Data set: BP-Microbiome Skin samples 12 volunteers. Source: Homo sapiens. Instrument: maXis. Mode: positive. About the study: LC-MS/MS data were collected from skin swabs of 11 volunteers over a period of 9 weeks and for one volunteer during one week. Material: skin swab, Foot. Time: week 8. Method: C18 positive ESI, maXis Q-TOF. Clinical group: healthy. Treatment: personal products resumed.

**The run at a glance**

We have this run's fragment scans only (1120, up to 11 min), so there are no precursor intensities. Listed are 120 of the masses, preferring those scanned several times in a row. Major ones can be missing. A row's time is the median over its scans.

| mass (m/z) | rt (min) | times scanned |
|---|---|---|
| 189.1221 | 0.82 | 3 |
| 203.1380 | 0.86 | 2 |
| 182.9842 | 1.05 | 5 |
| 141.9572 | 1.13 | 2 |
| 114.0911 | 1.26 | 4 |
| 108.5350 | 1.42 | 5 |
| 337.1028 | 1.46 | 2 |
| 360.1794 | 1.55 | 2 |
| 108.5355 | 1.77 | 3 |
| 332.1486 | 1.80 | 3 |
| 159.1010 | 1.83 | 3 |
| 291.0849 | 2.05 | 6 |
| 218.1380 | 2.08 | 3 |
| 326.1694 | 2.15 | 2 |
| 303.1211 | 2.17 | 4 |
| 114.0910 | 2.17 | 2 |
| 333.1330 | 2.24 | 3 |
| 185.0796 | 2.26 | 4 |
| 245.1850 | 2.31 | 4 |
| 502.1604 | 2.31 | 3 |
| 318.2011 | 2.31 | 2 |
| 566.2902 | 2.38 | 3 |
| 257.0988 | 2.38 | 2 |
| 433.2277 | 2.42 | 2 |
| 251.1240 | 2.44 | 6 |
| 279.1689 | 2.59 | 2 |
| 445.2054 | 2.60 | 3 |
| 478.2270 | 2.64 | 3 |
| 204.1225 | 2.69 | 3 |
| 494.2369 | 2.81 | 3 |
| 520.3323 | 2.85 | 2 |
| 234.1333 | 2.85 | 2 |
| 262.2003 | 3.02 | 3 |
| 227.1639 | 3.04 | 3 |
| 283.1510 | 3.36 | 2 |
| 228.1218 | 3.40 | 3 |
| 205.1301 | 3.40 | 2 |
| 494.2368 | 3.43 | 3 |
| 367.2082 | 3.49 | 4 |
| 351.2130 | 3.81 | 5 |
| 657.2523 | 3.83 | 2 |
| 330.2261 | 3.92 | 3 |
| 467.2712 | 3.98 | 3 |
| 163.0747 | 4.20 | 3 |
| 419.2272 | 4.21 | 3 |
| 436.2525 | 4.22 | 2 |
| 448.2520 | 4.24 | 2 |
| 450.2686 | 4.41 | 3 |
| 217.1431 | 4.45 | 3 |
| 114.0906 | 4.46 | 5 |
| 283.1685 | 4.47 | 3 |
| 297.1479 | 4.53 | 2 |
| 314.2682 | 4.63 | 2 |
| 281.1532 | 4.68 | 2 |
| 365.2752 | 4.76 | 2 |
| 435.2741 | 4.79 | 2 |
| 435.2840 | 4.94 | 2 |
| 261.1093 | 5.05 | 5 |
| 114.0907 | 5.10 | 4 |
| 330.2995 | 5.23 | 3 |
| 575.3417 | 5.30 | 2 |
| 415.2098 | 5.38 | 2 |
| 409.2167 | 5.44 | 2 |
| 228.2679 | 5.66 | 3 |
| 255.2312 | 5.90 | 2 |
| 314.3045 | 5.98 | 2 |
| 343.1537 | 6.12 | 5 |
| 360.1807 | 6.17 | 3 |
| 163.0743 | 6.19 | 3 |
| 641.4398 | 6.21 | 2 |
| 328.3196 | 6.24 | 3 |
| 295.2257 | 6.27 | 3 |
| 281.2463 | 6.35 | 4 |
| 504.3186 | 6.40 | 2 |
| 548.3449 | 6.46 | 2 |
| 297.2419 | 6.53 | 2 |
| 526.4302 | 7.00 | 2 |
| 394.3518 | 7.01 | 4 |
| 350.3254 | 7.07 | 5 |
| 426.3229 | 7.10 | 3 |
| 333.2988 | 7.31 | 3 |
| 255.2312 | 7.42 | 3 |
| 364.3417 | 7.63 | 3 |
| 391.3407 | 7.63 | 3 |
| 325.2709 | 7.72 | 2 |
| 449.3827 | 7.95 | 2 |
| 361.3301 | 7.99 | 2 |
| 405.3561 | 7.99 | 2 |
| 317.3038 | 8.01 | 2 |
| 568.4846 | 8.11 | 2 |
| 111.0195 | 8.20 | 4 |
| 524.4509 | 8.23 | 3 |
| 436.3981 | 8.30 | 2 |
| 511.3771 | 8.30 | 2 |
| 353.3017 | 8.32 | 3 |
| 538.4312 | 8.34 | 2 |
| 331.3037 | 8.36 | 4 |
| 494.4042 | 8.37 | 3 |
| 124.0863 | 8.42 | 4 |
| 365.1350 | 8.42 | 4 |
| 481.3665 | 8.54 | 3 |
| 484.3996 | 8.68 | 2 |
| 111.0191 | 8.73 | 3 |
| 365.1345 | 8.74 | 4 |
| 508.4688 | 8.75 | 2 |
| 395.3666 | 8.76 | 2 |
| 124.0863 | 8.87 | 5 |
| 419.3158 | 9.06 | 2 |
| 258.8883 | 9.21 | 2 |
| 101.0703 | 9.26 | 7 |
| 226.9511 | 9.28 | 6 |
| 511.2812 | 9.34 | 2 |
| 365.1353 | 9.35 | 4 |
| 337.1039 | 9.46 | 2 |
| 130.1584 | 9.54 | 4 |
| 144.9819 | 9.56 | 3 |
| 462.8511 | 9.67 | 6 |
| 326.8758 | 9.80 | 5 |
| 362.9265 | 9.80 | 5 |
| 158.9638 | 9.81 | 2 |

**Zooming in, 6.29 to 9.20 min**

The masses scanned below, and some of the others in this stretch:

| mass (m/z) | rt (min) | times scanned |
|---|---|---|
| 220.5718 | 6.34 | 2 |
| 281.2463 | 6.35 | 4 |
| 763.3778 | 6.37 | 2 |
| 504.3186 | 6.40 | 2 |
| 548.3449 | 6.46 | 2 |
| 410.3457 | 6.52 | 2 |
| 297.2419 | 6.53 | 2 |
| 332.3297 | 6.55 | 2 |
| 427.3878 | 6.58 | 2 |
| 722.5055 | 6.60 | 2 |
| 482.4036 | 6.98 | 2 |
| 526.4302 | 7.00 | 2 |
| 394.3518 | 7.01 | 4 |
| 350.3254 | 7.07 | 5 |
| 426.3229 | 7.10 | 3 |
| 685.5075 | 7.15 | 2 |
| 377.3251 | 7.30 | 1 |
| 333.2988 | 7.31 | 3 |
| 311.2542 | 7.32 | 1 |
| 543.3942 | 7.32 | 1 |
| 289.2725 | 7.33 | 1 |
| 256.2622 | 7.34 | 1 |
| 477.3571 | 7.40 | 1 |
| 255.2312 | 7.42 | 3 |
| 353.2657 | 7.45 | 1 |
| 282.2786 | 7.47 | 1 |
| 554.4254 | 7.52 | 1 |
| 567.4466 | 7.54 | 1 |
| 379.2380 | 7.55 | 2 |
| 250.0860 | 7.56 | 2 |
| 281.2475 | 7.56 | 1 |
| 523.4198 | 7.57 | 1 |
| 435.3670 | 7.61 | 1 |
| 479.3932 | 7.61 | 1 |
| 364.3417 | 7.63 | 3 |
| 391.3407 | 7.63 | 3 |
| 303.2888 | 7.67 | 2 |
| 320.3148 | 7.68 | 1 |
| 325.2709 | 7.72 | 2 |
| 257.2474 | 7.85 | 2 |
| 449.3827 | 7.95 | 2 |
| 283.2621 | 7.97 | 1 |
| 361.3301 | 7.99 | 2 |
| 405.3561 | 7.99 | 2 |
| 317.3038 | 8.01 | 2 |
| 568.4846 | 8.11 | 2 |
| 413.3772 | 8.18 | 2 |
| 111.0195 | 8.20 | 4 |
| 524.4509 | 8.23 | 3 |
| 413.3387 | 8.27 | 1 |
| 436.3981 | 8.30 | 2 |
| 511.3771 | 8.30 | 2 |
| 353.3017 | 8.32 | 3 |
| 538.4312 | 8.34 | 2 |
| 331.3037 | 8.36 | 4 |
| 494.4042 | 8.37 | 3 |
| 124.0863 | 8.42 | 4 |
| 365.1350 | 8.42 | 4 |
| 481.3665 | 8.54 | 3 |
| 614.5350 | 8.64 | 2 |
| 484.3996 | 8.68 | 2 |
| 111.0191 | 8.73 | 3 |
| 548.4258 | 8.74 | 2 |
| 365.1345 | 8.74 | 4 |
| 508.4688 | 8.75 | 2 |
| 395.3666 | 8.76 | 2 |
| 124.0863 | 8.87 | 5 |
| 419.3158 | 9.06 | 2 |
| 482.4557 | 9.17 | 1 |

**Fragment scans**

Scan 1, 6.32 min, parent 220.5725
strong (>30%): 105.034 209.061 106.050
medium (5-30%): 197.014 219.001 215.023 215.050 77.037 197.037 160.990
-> Formula: undetermined. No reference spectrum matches.

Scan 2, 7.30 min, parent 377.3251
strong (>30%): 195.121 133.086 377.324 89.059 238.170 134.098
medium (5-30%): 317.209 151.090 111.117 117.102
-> Fragments: 195.121 C8H19O5+, 111.117 C8H15+. Best ion formula, uncertain: C21H45O5+.

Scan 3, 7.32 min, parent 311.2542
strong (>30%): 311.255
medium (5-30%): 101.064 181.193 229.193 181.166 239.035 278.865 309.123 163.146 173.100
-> The ion is C17H36NaO3+. Another ion of the same compound would help confirm this.

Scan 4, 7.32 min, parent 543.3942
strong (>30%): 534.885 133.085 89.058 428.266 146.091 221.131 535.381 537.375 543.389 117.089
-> By mass alone: 146.091 C5H12N3O2+, 89.058 C4H9O2+. Possible markers: 89.058 (polyethylene glycol unit). Formula: undetermined. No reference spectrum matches.

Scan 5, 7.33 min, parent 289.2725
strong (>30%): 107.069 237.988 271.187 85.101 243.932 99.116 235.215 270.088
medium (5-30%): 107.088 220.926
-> The ion is C17H37O3+. A better scan would help confirm this. Much of the strong signal is not assigned to this ion.

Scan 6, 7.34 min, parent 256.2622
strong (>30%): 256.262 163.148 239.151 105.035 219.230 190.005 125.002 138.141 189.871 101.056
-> Best ion formula, uncertain: C16H34NO+. A better scan would help confirm this. Much of the strong signal is not assigned to this ion.

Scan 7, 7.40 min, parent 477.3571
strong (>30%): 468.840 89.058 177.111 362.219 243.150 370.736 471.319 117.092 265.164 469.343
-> Best ion formula, uncertain: C29H49O5+. A better scan would help confirm this. Much of the strong signal is not assigned to this ion.

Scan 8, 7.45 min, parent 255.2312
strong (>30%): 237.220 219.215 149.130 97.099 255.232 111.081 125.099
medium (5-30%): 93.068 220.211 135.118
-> Neutral losses: H2O to 237.220. The ion is C16H31O2+. Much of the strong signal is not assigned to this ion.

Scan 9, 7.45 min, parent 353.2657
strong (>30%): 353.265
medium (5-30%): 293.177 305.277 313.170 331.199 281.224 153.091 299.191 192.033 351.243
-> The ion is C19H38NaO4+. Another ion of the same compound would help confirm this. Much of the strong signal is not assigned to this ion.

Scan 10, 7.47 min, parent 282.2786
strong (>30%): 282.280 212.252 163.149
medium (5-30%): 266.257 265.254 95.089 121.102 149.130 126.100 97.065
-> Best ion formula, uncertain: C18H36NO+. Much of the strong signal is not assigned to this ion.

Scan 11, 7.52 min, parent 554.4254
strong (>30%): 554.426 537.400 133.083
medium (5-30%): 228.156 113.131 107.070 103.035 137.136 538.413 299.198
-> Neutral losses: NH3 to 537.400. Best ion formula, uncertain: C28H60NO9+. This spectrum alone may not be enough to confirm it.

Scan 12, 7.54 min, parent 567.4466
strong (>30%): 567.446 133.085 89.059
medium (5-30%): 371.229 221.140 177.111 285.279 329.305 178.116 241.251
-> Fragment formulas: 371.229 C16H35O9+, 221.140 C10H21O5+, 133.085 C6H13O3+, 89.059 C4H9O2+. Best ion formula, uncertain: C30H63O9+.

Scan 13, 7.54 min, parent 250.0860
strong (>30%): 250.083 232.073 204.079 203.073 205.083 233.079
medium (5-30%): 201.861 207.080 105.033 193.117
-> Neutral losses: HNCO to 207.080, CH2O2 to 204.079. Formula candidates: C8H16N3O4S+, score 0.17. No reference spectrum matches.

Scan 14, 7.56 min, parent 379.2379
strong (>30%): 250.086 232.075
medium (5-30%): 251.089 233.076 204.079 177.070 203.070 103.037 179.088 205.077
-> Fragment formulas: 250.086 C16H12NO2+, 204.079 C15H10N+. [M+NH4]+ of C24H27NO2; best candidate, uncertain: Octocrylene, CCCCC(CC)COC(=O)C(C#N)=C(c1ccccc1)c1ccccc1. (p = 0.53). Class: Benzene and substituted derivatives.
Candidates for C24H27NO2 [M+NH4]+, with the chance of each: 53% Octocrylene, CCCCC(CC)COC(=O)C(C#N)=C(c1ccccc1)c1ccccc1; 47% none of these

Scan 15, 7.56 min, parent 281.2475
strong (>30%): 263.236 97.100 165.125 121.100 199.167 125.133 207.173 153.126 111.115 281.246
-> Neutral losses: H2O to 263.236. Fragment formulas: 263.236 C18H31O+, 121.100 C9H13+, 97.100 C7H13+. The ion is C18H33O2+. Much of the strong signal is not assigned to this ion.

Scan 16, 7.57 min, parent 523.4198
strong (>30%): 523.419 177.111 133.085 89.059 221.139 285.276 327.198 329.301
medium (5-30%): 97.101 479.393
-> Best ion formula, uncertain: C28H59O8+.

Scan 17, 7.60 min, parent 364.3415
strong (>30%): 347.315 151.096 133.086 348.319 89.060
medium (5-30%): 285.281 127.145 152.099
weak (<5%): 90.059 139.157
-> Likely formula C20H42O4 ([M+NH4]+, ion C20H46NO4+). (p = 0.94). Class: Organooxygen compounds.
Candidates for C20H42O4 [M+NH4]+, with the chance of each: 47% 2-[2-(2-tetradecoxyethoxy)ethoxy]ethanol, CCCCCCCCCCCCCCOCCOCCOCCO; 53% none of these

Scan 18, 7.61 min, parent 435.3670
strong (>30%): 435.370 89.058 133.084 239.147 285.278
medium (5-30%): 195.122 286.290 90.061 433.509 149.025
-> Likely formula C24H50O6 ([M+H]+, ion C24H51O6+).

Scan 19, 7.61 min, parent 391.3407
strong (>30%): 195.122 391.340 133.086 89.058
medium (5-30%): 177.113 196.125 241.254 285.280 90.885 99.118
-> Likely formula C22H46O5 ([M+H]+, ion C22H47O5+). (p = 0.91). Class: Organooxygen compounds.
Candidates for C22H46O5 [M+H]+, with the chance of each: 48% 2-[2-[2-(2-tetradecoxyethoxy)ethoxy]ethoxy]ethanol, CCCCCCCCCCCCCCOCCOCCOCCOCCO; 52% none of these

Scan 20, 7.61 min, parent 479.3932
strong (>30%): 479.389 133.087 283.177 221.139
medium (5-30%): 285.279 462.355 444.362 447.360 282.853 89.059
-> By mass alone: 89.059 C4H9O2+. Possible markers: 89.059 (polyethylene glycol unit). Formula candidates: C26H55O7+, score 0.17. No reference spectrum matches.

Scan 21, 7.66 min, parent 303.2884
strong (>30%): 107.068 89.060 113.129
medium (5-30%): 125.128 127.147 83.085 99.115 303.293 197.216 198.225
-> Best ion formula, uncertain: C18H39O3+. Another ion of the same compound would help confirm this. Much of the strong signal is not assigned to this ion.

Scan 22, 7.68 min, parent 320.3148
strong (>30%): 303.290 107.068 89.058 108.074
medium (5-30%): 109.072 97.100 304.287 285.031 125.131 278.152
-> The ion is C18H42NO3+. A better scan would help confirm this. Much of the strong signal is not assigned to this ion.

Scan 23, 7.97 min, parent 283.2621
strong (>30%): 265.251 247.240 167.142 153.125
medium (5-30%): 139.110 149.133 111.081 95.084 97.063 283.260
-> Fragments: 265.251 C18H33O+, 247.240 C18H31+, 167.142 C11H19O+. The ion is C18H35O2+. May be an in-source fragment. (p = 1.00)

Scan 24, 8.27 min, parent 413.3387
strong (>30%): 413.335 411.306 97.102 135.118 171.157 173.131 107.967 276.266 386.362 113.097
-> By mass alone: 113.097 C7H13O+, 97.102 C7H13+. Formula: undetermined. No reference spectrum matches.

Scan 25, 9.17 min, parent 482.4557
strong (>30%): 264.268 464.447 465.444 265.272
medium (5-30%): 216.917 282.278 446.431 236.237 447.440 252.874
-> The fragments point to ceramide: Cer 18:1;O2/12:0, C30H59NO3, [M+H]+.

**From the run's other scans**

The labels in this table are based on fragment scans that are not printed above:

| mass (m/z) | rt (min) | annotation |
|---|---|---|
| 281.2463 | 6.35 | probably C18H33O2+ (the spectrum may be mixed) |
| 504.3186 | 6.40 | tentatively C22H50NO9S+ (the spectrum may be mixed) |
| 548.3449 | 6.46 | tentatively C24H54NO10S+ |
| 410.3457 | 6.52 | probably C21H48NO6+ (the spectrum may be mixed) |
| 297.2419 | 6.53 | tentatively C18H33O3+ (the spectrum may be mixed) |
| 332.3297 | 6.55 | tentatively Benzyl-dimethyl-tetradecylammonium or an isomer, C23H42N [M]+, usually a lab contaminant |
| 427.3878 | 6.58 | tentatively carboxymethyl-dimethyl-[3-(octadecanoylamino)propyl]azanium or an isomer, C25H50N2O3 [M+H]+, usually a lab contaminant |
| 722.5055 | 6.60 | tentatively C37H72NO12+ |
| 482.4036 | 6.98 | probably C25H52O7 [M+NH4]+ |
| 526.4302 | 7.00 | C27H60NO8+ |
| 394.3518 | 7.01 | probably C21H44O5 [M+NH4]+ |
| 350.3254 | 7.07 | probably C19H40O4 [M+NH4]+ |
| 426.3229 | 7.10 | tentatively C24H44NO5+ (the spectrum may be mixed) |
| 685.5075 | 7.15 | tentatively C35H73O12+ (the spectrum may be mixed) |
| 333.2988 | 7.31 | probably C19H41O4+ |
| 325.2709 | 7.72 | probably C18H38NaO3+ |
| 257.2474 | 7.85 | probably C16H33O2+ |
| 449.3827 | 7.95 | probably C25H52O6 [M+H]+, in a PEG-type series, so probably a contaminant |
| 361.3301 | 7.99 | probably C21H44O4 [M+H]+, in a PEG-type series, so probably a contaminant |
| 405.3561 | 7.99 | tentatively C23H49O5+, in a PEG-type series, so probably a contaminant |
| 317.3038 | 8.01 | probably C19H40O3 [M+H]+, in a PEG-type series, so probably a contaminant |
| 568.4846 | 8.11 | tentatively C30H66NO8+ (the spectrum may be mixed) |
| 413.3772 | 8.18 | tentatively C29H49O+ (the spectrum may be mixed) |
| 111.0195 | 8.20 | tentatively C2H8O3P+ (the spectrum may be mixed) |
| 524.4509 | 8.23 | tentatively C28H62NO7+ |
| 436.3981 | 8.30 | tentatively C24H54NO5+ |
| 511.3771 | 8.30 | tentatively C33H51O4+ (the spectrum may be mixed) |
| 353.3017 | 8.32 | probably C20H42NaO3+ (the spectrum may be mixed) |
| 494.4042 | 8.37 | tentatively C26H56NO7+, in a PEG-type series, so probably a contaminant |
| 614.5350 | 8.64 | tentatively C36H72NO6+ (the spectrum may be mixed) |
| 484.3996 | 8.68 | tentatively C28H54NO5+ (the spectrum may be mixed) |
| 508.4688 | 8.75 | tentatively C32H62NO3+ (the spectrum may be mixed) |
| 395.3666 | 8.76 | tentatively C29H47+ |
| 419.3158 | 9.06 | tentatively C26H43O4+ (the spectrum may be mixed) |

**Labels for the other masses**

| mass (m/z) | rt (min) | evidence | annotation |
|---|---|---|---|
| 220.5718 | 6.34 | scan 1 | unlabelled |
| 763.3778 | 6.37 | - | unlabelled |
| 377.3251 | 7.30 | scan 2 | tentatively C21H45O5+ |
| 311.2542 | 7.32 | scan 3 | probably C17H36NaO3+ |
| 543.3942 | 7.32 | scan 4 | unlabelled |
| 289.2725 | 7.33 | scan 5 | probably C17H37O3+ (the spectrum may be mixed) |
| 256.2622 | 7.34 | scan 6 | tentatively C16H34NO+ (the spectrum may be mixed) |
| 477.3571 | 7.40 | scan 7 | tentatively C29H49O5+ (the spectrum may be mixed) |
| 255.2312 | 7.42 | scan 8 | probably C16H31O2+ (the spectrum may be mixed) |
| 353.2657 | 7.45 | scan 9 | probably C19H38NaO4+ (the spectrum may be mixed) |
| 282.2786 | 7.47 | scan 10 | tentatively C18H36NO+ (the spectrum may be mixed) |
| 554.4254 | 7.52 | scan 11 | tentatively C28H60NO9+ |
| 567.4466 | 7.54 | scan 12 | tentatively C30H63O9+, in a PEG-type series, so probably a contaminant |
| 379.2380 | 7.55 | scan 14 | tentatively Octocrylene, C24H27NO2 [M+NH4]+, usually a lab contaminant |
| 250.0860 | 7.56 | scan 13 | unlabelled |
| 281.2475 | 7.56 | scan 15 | probably C18H33O2+ (the spectrum may be mixed) |
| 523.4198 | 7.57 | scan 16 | tentatively C28H59O8+, in a PEG-type series, so probably a contaminant |
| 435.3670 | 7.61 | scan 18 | probably C24H50O6 [M+H]+, in a PEG-type series, so probably a contaminant |
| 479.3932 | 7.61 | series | probably an ethoxylated polymer, in a series with steps of C2H4O |
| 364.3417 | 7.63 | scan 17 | probably C20H42O4 [M+NH4]+ |
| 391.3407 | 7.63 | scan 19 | probably C22H46O5 [M+H]+, in a PEG-type series, so probably a contaminant |
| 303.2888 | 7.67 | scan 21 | tentatively C18H39O3+ (the spectrum may be mixed), in a PEG-type series, so probably a contaminant |
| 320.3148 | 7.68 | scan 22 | probably C18H42NO3+ (the spectrum may be mixed) |
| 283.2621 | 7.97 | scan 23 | C18H35O2+ |
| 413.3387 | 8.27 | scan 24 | unlabelled |
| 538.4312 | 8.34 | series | probably an ethoxylated polymer, in a series with steps of C2H4O |
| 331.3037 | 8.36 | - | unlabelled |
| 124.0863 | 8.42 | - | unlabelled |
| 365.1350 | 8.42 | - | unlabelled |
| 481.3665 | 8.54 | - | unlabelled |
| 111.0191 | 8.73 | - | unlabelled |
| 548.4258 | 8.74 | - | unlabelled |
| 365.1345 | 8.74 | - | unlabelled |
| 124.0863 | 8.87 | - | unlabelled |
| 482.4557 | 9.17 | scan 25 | Cer 18:1;O2/12:0, C30H59NO3 [M+H]+ |